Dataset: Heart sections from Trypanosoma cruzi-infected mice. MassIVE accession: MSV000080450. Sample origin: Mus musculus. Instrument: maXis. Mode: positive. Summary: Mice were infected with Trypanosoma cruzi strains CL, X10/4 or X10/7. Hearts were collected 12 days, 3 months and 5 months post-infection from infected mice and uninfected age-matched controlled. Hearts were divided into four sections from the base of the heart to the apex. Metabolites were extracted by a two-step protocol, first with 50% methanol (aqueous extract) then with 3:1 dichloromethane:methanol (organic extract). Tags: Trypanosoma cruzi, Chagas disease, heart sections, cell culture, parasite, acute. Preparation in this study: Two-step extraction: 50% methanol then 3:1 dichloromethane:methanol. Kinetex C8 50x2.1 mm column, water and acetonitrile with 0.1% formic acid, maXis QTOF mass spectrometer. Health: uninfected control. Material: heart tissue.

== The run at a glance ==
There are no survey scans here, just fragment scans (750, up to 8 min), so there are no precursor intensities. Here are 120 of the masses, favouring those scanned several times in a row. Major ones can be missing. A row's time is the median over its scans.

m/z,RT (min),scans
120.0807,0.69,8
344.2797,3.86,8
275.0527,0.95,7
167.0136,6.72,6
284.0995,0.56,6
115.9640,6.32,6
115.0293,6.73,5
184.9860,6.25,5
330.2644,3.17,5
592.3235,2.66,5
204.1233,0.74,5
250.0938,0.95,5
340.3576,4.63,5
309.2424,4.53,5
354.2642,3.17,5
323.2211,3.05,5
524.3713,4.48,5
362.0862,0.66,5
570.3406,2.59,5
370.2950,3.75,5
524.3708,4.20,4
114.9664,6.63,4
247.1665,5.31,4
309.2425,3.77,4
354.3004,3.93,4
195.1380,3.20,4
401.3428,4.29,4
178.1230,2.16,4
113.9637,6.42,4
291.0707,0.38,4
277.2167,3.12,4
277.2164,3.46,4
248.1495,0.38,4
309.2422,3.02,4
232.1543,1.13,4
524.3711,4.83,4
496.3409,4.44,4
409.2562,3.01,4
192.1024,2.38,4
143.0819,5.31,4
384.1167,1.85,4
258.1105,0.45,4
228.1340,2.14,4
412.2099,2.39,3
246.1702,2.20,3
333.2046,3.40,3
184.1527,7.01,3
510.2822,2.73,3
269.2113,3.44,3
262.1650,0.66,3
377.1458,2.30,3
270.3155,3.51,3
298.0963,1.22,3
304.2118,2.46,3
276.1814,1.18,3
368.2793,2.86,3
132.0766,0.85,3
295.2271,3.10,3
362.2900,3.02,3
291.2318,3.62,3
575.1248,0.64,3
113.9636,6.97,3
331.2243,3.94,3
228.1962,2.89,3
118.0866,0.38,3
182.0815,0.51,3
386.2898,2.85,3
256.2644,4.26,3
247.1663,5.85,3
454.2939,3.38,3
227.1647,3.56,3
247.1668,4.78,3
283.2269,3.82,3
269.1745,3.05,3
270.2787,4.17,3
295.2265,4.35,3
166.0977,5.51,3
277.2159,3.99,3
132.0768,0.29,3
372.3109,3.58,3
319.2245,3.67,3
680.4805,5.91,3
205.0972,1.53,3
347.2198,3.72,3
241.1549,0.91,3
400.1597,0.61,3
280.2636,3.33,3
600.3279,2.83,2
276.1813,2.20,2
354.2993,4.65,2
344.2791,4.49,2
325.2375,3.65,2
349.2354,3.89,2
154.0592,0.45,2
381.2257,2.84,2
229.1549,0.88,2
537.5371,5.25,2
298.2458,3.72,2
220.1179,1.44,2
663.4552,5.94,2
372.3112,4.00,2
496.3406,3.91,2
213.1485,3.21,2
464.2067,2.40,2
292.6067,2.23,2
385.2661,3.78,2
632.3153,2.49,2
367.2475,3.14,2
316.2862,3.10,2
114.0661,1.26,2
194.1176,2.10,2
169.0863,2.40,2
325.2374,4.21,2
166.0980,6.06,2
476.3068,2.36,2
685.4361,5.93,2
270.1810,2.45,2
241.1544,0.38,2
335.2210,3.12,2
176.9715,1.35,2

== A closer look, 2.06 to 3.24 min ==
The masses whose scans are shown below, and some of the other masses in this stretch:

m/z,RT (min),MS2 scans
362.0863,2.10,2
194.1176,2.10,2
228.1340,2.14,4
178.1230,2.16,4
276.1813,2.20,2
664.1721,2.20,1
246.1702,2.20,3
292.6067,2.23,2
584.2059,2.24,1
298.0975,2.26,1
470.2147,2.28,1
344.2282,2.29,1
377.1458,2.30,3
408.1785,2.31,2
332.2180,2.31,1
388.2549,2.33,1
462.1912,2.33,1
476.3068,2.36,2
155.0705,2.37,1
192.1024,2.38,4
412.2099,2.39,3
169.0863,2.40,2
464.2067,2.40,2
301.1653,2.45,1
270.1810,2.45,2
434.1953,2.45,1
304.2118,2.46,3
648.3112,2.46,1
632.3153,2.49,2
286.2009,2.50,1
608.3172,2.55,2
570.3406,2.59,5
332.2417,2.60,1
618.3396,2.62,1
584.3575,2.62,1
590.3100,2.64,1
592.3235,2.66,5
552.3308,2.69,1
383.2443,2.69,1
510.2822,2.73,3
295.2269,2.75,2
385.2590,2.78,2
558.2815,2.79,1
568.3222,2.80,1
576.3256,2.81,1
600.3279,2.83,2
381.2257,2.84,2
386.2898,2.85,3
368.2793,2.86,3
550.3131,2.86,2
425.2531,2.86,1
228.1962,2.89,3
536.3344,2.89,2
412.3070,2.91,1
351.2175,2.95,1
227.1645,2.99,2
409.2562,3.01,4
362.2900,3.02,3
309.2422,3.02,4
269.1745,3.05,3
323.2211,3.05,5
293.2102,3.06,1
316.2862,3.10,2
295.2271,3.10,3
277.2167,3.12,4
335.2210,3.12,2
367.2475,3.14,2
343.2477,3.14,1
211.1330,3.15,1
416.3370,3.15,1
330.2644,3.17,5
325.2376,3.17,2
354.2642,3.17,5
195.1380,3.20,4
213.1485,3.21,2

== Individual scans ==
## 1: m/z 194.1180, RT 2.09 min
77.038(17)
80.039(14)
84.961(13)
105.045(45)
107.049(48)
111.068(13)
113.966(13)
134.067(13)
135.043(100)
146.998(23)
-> C11H16NO2+; most likely C11H15NO2 as [M+H]+. No structure assigned. Confidence 0.82.
Fragment ions:
135.043 C8H7O2+
107.049 C7H7O+
77.038 C6H5+

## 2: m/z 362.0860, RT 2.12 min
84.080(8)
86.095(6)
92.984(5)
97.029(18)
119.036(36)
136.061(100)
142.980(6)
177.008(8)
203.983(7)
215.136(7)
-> C11H17N5O7P+; most likely C11H16N5O7P as [M+H]+. No structure assigned. A better scan would help confirm this. Confidence 0.77.
Fragment ions:
97.029 C5H5O2+
86.095 C5H12N+
84.080 C5H10N+

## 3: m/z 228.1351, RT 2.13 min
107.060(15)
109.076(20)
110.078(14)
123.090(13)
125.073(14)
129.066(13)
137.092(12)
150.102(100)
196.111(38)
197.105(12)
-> Unknown.

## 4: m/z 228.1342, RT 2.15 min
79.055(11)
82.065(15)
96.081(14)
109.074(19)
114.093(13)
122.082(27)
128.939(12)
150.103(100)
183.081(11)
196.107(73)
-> Losses from the precursor: CH4O to 196.107. By mass alone: 96.081 C6H10N+, 79.055 C6H7+. Tentative formulas, best first: C10H18N3O3+ 0.29.

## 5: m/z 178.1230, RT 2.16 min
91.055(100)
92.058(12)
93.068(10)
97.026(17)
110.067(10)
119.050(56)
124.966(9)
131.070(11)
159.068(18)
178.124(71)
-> Losses from the precursor: C3H9N to 119.050. By mass alone: 91.055 C7H7+. Tentative formulas, best first: C11H16NO+ 0.49.

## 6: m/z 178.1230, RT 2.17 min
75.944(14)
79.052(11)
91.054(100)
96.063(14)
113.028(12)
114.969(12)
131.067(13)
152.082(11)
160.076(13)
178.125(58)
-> By mass alone: 91.054 C7H7+.

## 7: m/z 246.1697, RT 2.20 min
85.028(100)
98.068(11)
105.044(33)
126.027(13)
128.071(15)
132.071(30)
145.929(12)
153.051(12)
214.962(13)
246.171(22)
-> Ion formula probably C12H24NO4+. Much of the strong signal is not assigned to this ion.

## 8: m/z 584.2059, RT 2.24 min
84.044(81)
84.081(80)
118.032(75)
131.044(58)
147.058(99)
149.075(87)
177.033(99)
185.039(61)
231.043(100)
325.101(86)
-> C21H38N5O10S2+; most likely C21H37N5O10S2 as [M+H]+. No structure assigned. A better scan would help confirm this. Confidence 0.80.
Fragment ions:
149.075 C5H13N2OS+
147.058 C5H11N2OS+
131.044 C4H7N2O3+
118.032 C4H8NOS+
84.081 C5H10N+
84.044 C4H6NO+
Candidates for C21H37N5O10S2 [M+H]+, with the chance of each:
CC(C)(CO)C(O)C(=O)NCCC(=O)NCCSSCC(NC(=O)CCC(N)C(=O)O)C(=O)NCC(=O)O (in silico) 0.16
other 0.84

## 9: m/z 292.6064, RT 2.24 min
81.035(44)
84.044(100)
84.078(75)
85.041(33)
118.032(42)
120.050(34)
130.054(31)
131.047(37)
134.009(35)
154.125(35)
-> By mass alone: 85.041 C3H5N2O+.

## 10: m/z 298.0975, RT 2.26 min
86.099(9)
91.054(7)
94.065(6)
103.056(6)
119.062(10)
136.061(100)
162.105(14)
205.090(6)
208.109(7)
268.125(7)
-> Ion formula probably C11H16N5O3S+. Confidence 0.68.
Fragment ions:
208.109 C10H14N3O2+
136.061 C5H6N5+
103.056 C5H11S+
94.065 C6H8N+
91.054 C7H7+
Candidates for C11H15N5O3S [M+H]+, with the chance of each:
5'-methylthioadenosine, CSCC1OC(n2cnc3c(N)ncnc32)C(O)C1O 0.07
CSC1C(O)C(CO)OC1n1cnc2c(N)ncnc21 0.04
other 0.89

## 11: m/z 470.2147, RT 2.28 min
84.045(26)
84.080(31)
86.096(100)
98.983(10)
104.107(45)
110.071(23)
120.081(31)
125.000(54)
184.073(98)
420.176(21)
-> A weak lead: PC 11:1;O2, C19H36NO10P, [M+H]+. Confidence 0.61.
Fragment ions:
420.176 C18H31NO8P+
184.073 C5H15NO4P+
125.000 C2H6O4P+
120.081 C8H10N+
104.107 C5H14NO+
98.983 H4O4P+
86.096 C5H12N+
84.080 C5H10N+
84.045 C4H6NO+

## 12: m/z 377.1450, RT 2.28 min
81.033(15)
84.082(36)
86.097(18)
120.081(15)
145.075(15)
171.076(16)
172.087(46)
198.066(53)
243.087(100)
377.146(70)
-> Likely Riboflavin, Cc1cc2nc3c(=O)[nH]c(=O)nc-3n(CC(O)C(O)C(O)CO)c2cc1C (C17H20N4O6, [M+H]+). Confidence 0.76.
Fragment ions:
377.146 C17H21N4O6+ (precursor)
198.066 C11H8N3O+
172.087 C10H10N3+
171.076 C7H11N2O3+
145.075 C9H9N2+
120.081 C8H10N+
86.097 C5H12N+
84.082 C5H10N+
81.033 C5H5O+
Candidates for C17H20N4O6 [M+H]+, with the chance of each:
Riboflavin, Cc1cc2nc3c(=O)[nH]c(=O)nc-3n(CC(O)C(O)C(O)CO)c2cc1C 0.76
Cc1cc2nc3[nH]c(=O)n(CC(O)C(O)C(O)CO)c(=O)c3nc2cc1C 0.07
Cc1cc2nc(-c3nnco3)c(=O)n(CC(O)C(O)C(O)CO)c2cc1C 0.07
Cc1ccc2c(nc3c(=O)[nH]c(=O)nc-3n2CC(O)C(O)C(O)CO)c1C 0.03
other 0.07

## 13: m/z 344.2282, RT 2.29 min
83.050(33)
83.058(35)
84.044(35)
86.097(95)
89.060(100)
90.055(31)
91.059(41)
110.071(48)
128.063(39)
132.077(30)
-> Ion formula probably C14H34NO8+. A better scan would help confirm this. Confidence 0.87.
Fragment ions:
89.060 C4H9O2+
83.050 C5H7O+

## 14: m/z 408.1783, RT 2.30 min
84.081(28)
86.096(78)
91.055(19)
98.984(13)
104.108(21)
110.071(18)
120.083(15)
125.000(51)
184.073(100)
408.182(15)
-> Ion formula probably C17H31NO8P+. Confidence 0.70.
Fragment ions:
408.182 C17H31NO8P+ (precursor)
184.073 C5H15NO4P+
125.000 C2H6O4P+
104.108 C5H14NO+
98.984 H4O4P+
91.055 C7H7+
86.096 C5H12N+
84.081 C5H10N+

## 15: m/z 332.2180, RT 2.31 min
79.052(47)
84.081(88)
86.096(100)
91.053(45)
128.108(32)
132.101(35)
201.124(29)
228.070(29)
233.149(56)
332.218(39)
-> By mass alone: 86.096 C5H12N+, 84.081 C5H10N+. Tentative formulas, best first: C15H30N3O5+ 0.09.

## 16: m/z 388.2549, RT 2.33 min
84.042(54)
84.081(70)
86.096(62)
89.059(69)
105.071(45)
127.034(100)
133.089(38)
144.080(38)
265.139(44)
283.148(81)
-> The ion is C16H38NO9+. A better scan would help confirm this.

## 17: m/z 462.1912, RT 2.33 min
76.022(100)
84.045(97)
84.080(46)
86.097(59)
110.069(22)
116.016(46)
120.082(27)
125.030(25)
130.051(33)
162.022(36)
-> Ion formula probably C19H32N3O8S+. Confidence 0.76.
Fragment ions:
162.022 C5H8NO3S+
130.051 C5H8NO3+
120.082 C8H10N+
116.016 C4H6NOS+
86.097 C5H12N+
84.080 C5H10N+
84.045 C4H6NO+
76.022 C2H6NS+

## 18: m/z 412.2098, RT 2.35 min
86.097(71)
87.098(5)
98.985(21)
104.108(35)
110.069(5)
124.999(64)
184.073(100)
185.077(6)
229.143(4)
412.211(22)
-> A weak lead: LPC 9:1;O, C17H34NO8P, [M+H]+. Confidence 0.51.
Fragment ions:
412.211 C17H35NO8P+ (precursor)
229.143 C12H21O4+
184.073 C5H15NO4P+
124.999 C2H6O4P+
104.108 C5H14NO+
98.985 H4O4P+
86.097 C5H12N+

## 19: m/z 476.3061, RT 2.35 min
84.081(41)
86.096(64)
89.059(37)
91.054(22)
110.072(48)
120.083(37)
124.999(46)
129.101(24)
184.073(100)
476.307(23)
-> By mass alone: 89.059 C4H9O2+, 86.096 C5H12N+, 84.081 C5H10N+.

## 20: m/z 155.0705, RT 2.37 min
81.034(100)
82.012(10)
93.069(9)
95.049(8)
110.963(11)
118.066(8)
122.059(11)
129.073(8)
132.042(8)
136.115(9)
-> C8H11O3+; most likely C8H10O3 as [M+H]+. No structure assigned. Confidence 0.89.
Fragment ions:
95.049 C6H7O+
93.069 C7H9+
81.034 C5H5O+
Candidates for C8H10O3 [M+H]+, with the chance of each:
Furfuryl propionate, CCC(=O)OCc1ccco1 0.36
methyl 3-(furan-3-yl)propanoate, COC(=O)CCc1ccoc1 0.09
3-(oxiran-2-ylmethoxymethyl)furan, c1cc(COCC2CO2)co1 0.04
other 0.51

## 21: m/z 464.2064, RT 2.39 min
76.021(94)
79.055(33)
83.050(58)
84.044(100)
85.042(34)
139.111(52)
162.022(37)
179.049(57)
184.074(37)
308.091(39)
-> By mass alone: 79.055 C6H7+. Tentative formulas, best first: C19H34N3O8S+ 0.39. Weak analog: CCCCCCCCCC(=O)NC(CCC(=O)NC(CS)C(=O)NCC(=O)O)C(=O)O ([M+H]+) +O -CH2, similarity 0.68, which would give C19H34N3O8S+.

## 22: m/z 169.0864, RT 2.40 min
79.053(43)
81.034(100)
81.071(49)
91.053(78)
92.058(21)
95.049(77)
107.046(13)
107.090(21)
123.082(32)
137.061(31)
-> C9H13O3+; most likely C9H12O3 as [M+H]+. No structure assigned. A better scan would help confirm this. Confidence 0.80.
Fragment ions:
95.049 C6H7O+
91.053 C7H7+
81.034 C5H5O+
79.053 C6H7+
Candidates for C9H12O3 [M+H]+, with the chance of each:
3-Phenoxypropane-1,2-diol, OCC(O)COc1ccccc1 0.08
methyl (1S,2S)-2-ethenyl-5-oxocyclopentane-1-carboxylate, C=CC1CCC(=O)C1C(=O)OC 0.05
methyl (E)-3-(3-oxocyclopentyl)prop-2-enoate, COC(=O)C=CC1CCC(=O)C1 0.05
other 0.82

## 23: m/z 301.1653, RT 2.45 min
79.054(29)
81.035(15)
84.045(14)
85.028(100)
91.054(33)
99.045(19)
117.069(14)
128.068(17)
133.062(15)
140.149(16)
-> By mass alone: 99.045 C5H7O2+, 85.028 C4H5O2+, 84.045 C4H6NO+. Tentative formulas, best first: C16H21N4O2+ 0.31.

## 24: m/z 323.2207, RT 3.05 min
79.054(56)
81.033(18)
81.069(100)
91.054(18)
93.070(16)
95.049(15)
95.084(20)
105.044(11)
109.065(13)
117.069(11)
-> The ion is C19H31O4+. Confidence 1.00.
Fragment ions:
117.069 C9H9+
109.065 C7H9O+
95.084 C7H11+
95.049 C6H7O+
93.070 C7H9+
91.054 C7H7+
81.069 C6H9+
81.033 C5H5O+
79.054 C6H7+

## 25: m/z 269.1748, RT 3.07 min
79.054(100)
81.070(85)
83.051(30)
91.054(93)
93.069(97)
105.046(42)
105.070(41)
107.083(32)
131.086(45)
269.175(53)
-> The ion is C15H25O4+. Confidence 0.92.
Fragment ions:
269.175 C15H25O4+ (precursor)
131.086 C10H11+
105.070 C8H9+
93.069 C7H9+
91.054 C7H7+
81.070 C6H9+
79.054 C6H7+

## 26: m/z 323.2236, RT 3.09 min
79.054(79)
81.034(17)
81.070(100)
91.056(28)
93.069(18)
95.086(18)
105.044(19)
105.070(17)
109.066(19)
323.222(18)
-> The ion is C19H31O4+. Confidence 1.00.
Fragment ions:
323.222 C19H31O4+ (precursor)
109.066 C7H9O+
105.070 C8H9+
95.086 C7H11+
93.069 C7H9+
81.070 C6H9+
81.034 C5H5O+
79.054 C6H7+

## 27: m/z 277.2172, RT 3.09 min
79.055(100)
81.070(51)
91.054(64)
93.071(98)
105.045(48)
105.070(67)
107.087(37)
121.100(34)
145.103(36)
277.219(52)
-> The ion is C18H29O2+. Confidence 1.00.
Fragment ions:
277.219 C18H29O2+ (precursor)
121.100 C9H13+
107.087 C8H11+
105.070 C8H9+
93.071 C7H9+
91.054 C7H7+
81.070 C6H9+
79.055 C6H7+

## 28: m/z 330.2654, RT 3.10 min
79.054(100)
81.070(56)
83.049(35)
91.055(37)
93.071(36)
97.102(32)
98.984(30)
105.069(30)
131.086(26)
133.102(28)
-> C18H36NO4+; most likely C18H32O4 as [M+NH4]+. No structure assigned. Confidence 0.93.
Fragment ions:
133.102 C10H13+
131.086 C10H11+
105.069 C8H9+
97.102 C7H13+
93.071 C7H9+
91.055 C7H7+
83.049 C5H7O+
81.070 C6H9+
79.054 C6H7+

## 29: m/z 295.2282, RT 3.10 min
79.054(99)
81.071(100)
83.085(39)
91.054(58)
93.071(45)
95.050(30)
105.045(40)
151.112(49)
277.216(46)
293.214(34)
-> Appears at about the same time as scan 28, and together they fit one molecule, C18H32O4, as [M+NH4]+ there and [M+H-H2O]+ here. That would make the ion C18H31O3+.
Fragment ions:
277.216 C18H29O2+
151.112 C10H15O+
95.050 C6H7O+
93.071 C7H9+
91.054 C7H7+
83.085 C6H11+
81.071 C6H9+
79.054 C6H7+

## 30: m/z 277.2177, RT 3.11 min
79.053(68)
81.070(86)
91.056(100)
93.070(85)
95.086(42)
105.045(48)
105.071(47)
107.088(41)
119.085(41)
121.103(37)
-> Comes out with scan 28, and the two masses fit one molecule, C18H32O4, as [M+NH4]+ there and [M+H-2H2O]+ here. So this ion is probably C18H29O2+.
Fragment ions:
119.085 C9H11+
105.071 C8H9+
95.086 C7H11+
93.070 C7H9+
91.056 C7H7+
81.070 C6H9+
79.053 C6H7+

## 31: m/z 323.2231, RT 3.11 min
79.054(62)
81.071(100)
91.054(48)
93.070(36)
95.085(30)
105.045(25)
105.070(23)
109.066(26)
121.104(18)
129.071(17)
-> The ion is C19H31O4+. Confidence 1.00.
Fragment ions:
109.066 C7H9O+
105.070 C8H9+
95.085 C7H11+
93.070 C7H9+
91.054 C7H7+
81.071 C6H9+
79.054 C6H7+

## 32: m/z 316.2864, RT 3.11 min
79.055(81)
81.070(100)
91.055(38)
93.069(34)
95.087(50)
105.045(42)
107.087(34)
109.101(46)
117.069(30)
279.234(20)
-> The ion is C18H38NO3+. Confidence 0.99.
Fragment ions:
117.069 C9H9+
109.101 C8H13+
107.087 C8H11+
95.087 C7H11+
93.069 C7H9+
91.055 C7H7+
81.070 C6H9+
79.055 C6H7+

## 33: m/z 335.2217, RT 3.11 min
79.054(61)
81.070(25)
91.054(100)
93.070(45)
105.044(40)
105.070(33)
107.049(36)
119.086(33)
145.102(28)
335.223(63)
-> Comes out with scan 28, and together they fit one molecule, C18H32O4, as [M+NH4]+ there and [M+Na]+ here. Going by this scan only: The ion is C20H31O4+. Confidence 1.00.
Fragment ions:
335.223 C20H31O4+ (precursor)
145.102 C11H13+
119.086 C9H11+
107.049 C7H7O+
105.070 C8H9+
93.070 C7H9+
91.054 C7H7+
81.070 C6H9+
79.054 C6H7+

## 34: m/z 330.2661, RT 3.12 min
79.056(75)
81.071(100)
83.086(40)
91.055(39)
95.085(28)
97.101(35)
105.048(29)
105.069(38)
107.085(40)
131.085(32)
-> C18H36NO4+; most likely C18H32O4 as [M+NH4]+. No structure assigned. Confidence 0.95.
Fragment ions:
131.085 C10H11+
107.085 C8H11+
105.069 C8H9+
97.101 C7H13+
95.085 C7H11+
91.055 C7H7+
83.086 C6H11+
81.071 C6H9+
79.056 C6H7+

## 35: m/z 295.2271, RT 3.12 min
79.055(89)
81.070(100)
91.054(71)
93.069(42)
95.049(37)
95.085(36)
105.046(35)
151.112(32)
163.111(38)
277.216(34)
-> Comes out with scan 28, and together they fit one molecule, C18H32O4, as [M+NH4]+ there and [M+H-H2O]+ here. That would make the ion C18H31O3+.
Fragment ions:
277.216 C18H29O2+
163.111 C11H15O+
151.112 C10H15O+
95.085 C7H11+
95.049 C6H7O+
93.069 C7H9+
91.054 C7H7+
81.070 C6H9+
79.055 C6H7+

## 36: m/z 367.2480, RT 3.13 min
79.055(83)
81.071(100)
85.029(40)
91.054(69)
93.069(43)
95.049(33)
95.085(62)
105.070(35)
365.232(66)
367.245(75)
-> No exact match. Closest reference: 15(S)-15-methyl Prostaglandin E1, CCCCCC(C)(O)C=CC1C(O)CC(=O)C1CCCCCCC(=O)O ([M+H-H2O]+ 351.2530), shifted by +15.9949 (+O). Ion formula C21H35O5+. The scaffold is a hypothesis.
Fragment ions:
367.245 C21H35O5+ (precursor)
105.070 C8H9+
95.085 C7H11+
95.049 C6H7O+
93.069 C7H9+
91.054 C7H7+
81.071 C6H9+
79.055 C6H7+

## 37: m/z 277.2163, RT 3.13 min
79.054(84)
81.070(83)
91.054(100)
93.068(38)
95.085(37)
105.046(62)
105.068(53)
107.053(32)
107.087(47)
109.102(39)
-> Appears at about the same time as scan 28, and the two masses fit one molecule, C18H32O4, as [M+NH4]+ there and [M+H-2H2O]+ here. So this ion is probably C18H29O2+.
Fragment ions:
109.102 C8H13+
107.087 C8H11+
105.068 C8H9+
95.085 C7H11+
93.068 C7H9+
91.054 C7H7+
81.070 C6H9+
79.054 C6H7+

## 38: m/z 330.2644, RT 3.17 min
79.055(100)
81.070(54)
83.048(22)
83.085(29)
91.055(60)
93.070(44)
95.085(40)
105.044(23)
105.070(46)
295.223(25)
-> C18H36NO4+; most likely C18H32O4 as [M+NH4]+. No structure assigned. Confidence 0.96.
Fragment ions:
105.070 C8H9+
95.085 C7H11+
93.070 C7H9+
91.055 C7H7+
83.085 C6H11+
83.048 C5H7O+
81.070 C6H9+
79.055 C6H7+

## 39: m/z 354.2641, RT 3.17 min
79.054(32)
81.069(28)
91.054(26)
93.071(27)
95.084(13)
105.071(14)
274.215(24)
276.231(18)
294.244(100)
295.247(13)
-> The ion is C20H36NO4+. Confidence 1.00.
Fragment ions:
294.244 C18H32NO2+
276.231 C18H30NO+
274.215 C18H28NO+
105.071 C8H9+
93.071 C7H9+
91.054 C7H7+
81.069 C6H9+
79.054 C6H7+

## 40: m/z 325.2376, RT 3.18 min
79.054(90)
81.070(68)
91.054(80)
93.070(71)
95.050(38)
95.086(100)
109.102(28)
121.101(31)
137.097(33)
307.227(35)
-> The ion is C19H33O4+. Confidence 1.00.
Fragment ions:
307.227 C19H31O3+
137.097 C9H13O+
121.101 C9H13+
109.102 C8H13+
95.086 C7H11+
95.050 C6H7O+
93.070 C7H9+
91.054 C7H7+
81.070 C6H9+
79.054 C6H7+

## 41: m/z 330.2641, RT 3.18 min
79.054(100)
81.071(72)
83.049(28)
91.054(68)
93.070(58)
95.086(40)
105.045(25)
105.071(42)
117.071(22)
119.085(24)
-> C18H36NO4+; most likely C18H32O4 as [M+NH4]+. No structure assigned. Confidence 0.96.
Fragment ions:
119.085 C9H11+
117.071 C9H9+
105.071 C8H9+
95.086 C7H11+
93.070 C7H9+
91.054 C7H7+
83.049 C5H7O+
81.071 C6H9+
79.054 C6H7+

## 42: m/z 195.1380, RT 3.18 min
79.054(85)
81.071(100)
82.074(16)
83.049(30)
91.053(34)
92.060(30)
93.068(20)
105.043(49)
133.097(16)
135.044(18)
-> The ion is C12H19O2+. Confidence 1.00.
Fragment ions:
91.053 C7H7+
83.049 C5H7O+
81.071 C6H9+
79.054 C6H7+
Candidates for C12H18O2 [M+H]+, with the chance of each:
Sedanolide, CCCCC1OC(=O)C2=CCCCC21 0.10
other 0.90

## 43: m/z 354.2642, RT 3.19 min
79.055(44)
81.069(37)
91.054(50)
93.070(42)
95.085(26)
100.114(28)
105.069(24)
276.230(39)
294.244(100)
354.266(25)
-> The ion is C20H36NO4+. Confidence 1.00.
Fragment ions:
354.266 C20H36NO4+ (precursor)
294.244 C18H32NO2+
276.230 C18H30NO+
105.069 C8H9+
95.085 C7H11+
93.070 C7H9+
91.054 C7H7+
81.069 C6H9+
79.055 C6H7+

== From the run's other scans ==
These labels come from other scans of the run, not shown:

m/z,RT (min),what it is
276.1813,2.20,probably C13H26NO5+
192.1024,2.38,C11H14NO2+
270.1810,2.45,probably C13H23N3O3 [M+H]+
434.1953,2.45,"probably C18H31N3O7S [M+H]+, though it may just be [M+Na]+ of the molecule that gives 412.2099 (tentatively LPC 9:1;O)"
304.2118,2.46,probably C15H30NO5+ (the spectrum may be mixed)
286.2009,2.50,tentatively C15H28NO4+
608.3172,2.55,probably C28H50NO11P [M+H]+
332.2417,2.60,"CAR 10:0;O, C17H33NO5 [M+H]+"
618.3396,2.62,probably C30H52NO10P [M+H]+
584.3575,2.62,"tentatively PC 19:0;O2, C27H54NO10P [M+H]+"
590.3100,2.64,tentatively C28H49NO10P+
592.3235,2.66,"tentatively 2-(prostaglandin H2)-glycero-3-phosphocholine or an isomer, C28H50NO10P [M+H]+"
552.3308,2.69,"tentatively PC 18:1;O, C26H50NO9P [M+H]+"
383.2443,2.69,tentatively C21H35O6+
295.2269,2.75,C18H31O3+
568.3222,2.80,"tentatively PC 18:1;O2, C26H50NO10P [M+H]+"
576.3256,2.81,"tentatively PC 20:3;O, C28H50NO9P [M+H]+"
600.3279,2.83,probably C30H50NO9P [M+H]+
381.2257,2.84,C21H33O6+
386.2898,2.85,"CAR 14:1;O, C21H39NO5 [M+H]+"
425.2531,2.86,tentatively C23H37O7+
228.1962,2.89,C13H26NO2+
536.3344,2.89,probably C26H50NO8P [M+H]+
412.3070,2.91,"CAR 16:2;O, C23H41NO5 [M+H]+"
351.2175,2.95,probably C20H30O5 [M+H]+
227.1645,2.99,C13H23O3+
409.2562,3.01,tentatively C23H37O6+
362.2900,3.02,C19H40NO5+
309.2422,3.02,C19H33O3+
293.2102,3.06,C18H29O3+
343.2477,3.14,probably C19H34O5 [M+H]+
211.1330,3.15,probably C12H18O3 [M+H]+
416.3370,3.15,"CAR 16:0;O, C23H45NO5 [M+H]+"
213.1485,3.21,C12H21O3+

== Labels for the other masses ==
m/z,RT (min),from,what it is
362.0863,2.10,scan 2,probably C11H16N5O7P [M+H]+
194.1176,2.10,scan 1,probably C11H15NO2 [M+H]+
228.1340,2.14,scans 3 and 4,unlabelled
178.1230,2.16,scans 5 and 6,unlabelled
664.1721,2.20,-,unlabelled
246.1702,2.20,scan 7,tentatively C12H24NO4+ (the spectrum may be mixed)
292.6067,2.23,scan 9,unlabelled
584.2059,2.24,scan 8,probably C21H37N5O10S2 [M+H]+
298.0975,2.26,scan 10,tentatively C11H16N5O3S+
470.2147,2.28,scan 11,"tentatively PC 11:1;O2, C19H36NO10P [M+H]+"
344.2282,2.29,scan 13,tentatively C14H34NO8+
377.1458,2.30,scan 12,"likely Riboflavin, C17H20N4O6 [M+H]+"
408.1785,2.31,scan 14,tentatively C17H31NO8P+
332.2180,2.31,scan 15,unlabelled
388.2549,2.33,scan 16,probably C16H38NO9+
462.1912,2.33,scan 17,tentatively C19H32N3O8S+
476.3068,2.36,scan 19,unlabelled
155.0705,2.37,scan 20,probably C8H10O3 [M+H]+
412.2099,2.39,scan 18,"tentatively LPC 9:1;O, C17H34NO8P [M+H]+"
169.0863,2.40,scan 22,probably C9H12O3 [M+H]+
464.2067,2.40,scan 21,unlabelled
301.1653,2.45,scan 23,unlabelled
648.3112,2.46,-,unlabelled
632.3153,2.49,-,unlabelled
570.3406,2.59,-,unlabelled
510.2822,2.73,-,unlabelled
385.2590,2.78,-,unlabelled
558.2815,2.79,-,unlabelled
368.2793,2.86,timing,probably [M+H-H2O]+ of the molecule that gives 386.2898 (CAR 14:1;O)
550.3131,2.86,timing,probably [M+H-H2O]+ of the molecule that gives 568.3222 (tentatively PC 18:1;O2)
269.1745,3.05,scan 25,C15H25O4+
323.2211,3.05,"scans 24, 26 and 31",C19H31O4+
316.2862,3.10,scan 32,C18H38NO3+
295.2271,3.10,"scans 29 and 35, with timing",probably [M+H-H2O]+ of the molecule that gives 330.2644 (C18H32O4)
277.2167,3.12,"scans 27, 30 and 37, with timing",probably [M+H-2H2O]+ of the molecule that gives 330.2644 (C18H32O4)
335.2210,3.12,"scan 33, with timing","C20H31O4+, though it may just be [M+Na]+ of the molecule that gives 330.2644 (C18H32O4)"
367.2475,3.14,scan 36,C21H35O5+
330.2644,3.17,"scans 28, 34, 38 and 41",probably C18H32O4 [M+NH4]+
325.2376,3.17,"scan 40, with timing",probably [M+H-H2O]+ of the molecule that gives 343.2477 (C19H34O5)
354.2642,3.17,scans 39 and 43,C20H36NO4+
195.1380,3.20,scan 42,C12H19O2+

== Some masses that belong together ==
- At 2.80 min, 2 masses probably come from one molecule, tentatively PC 18:1;O2 (C26H50NO10P): 568.3222 [M+H]+ and 550.3131 [M+H-H2O]+.
- At 2.85 min, 2 masses probably come from one molecule, CAR 14:1;O (C21H39NO5): 386.2898 [M+H]+ and 368.2793 [M+H-H2O]+.
- At 3.14 min, 2 masses probably come from one molecule, C19H34O5: 343.2477 [M+H]+ and 325.2376 [M+H-H2O]+.
- At 3.17 min, 3 masses probably come from one molecule, C18H32O4: 330.2644 [M+NH4]+, 295.2271 [M+H-H2O]+ and 277.2167 [M+H-2H2O]+.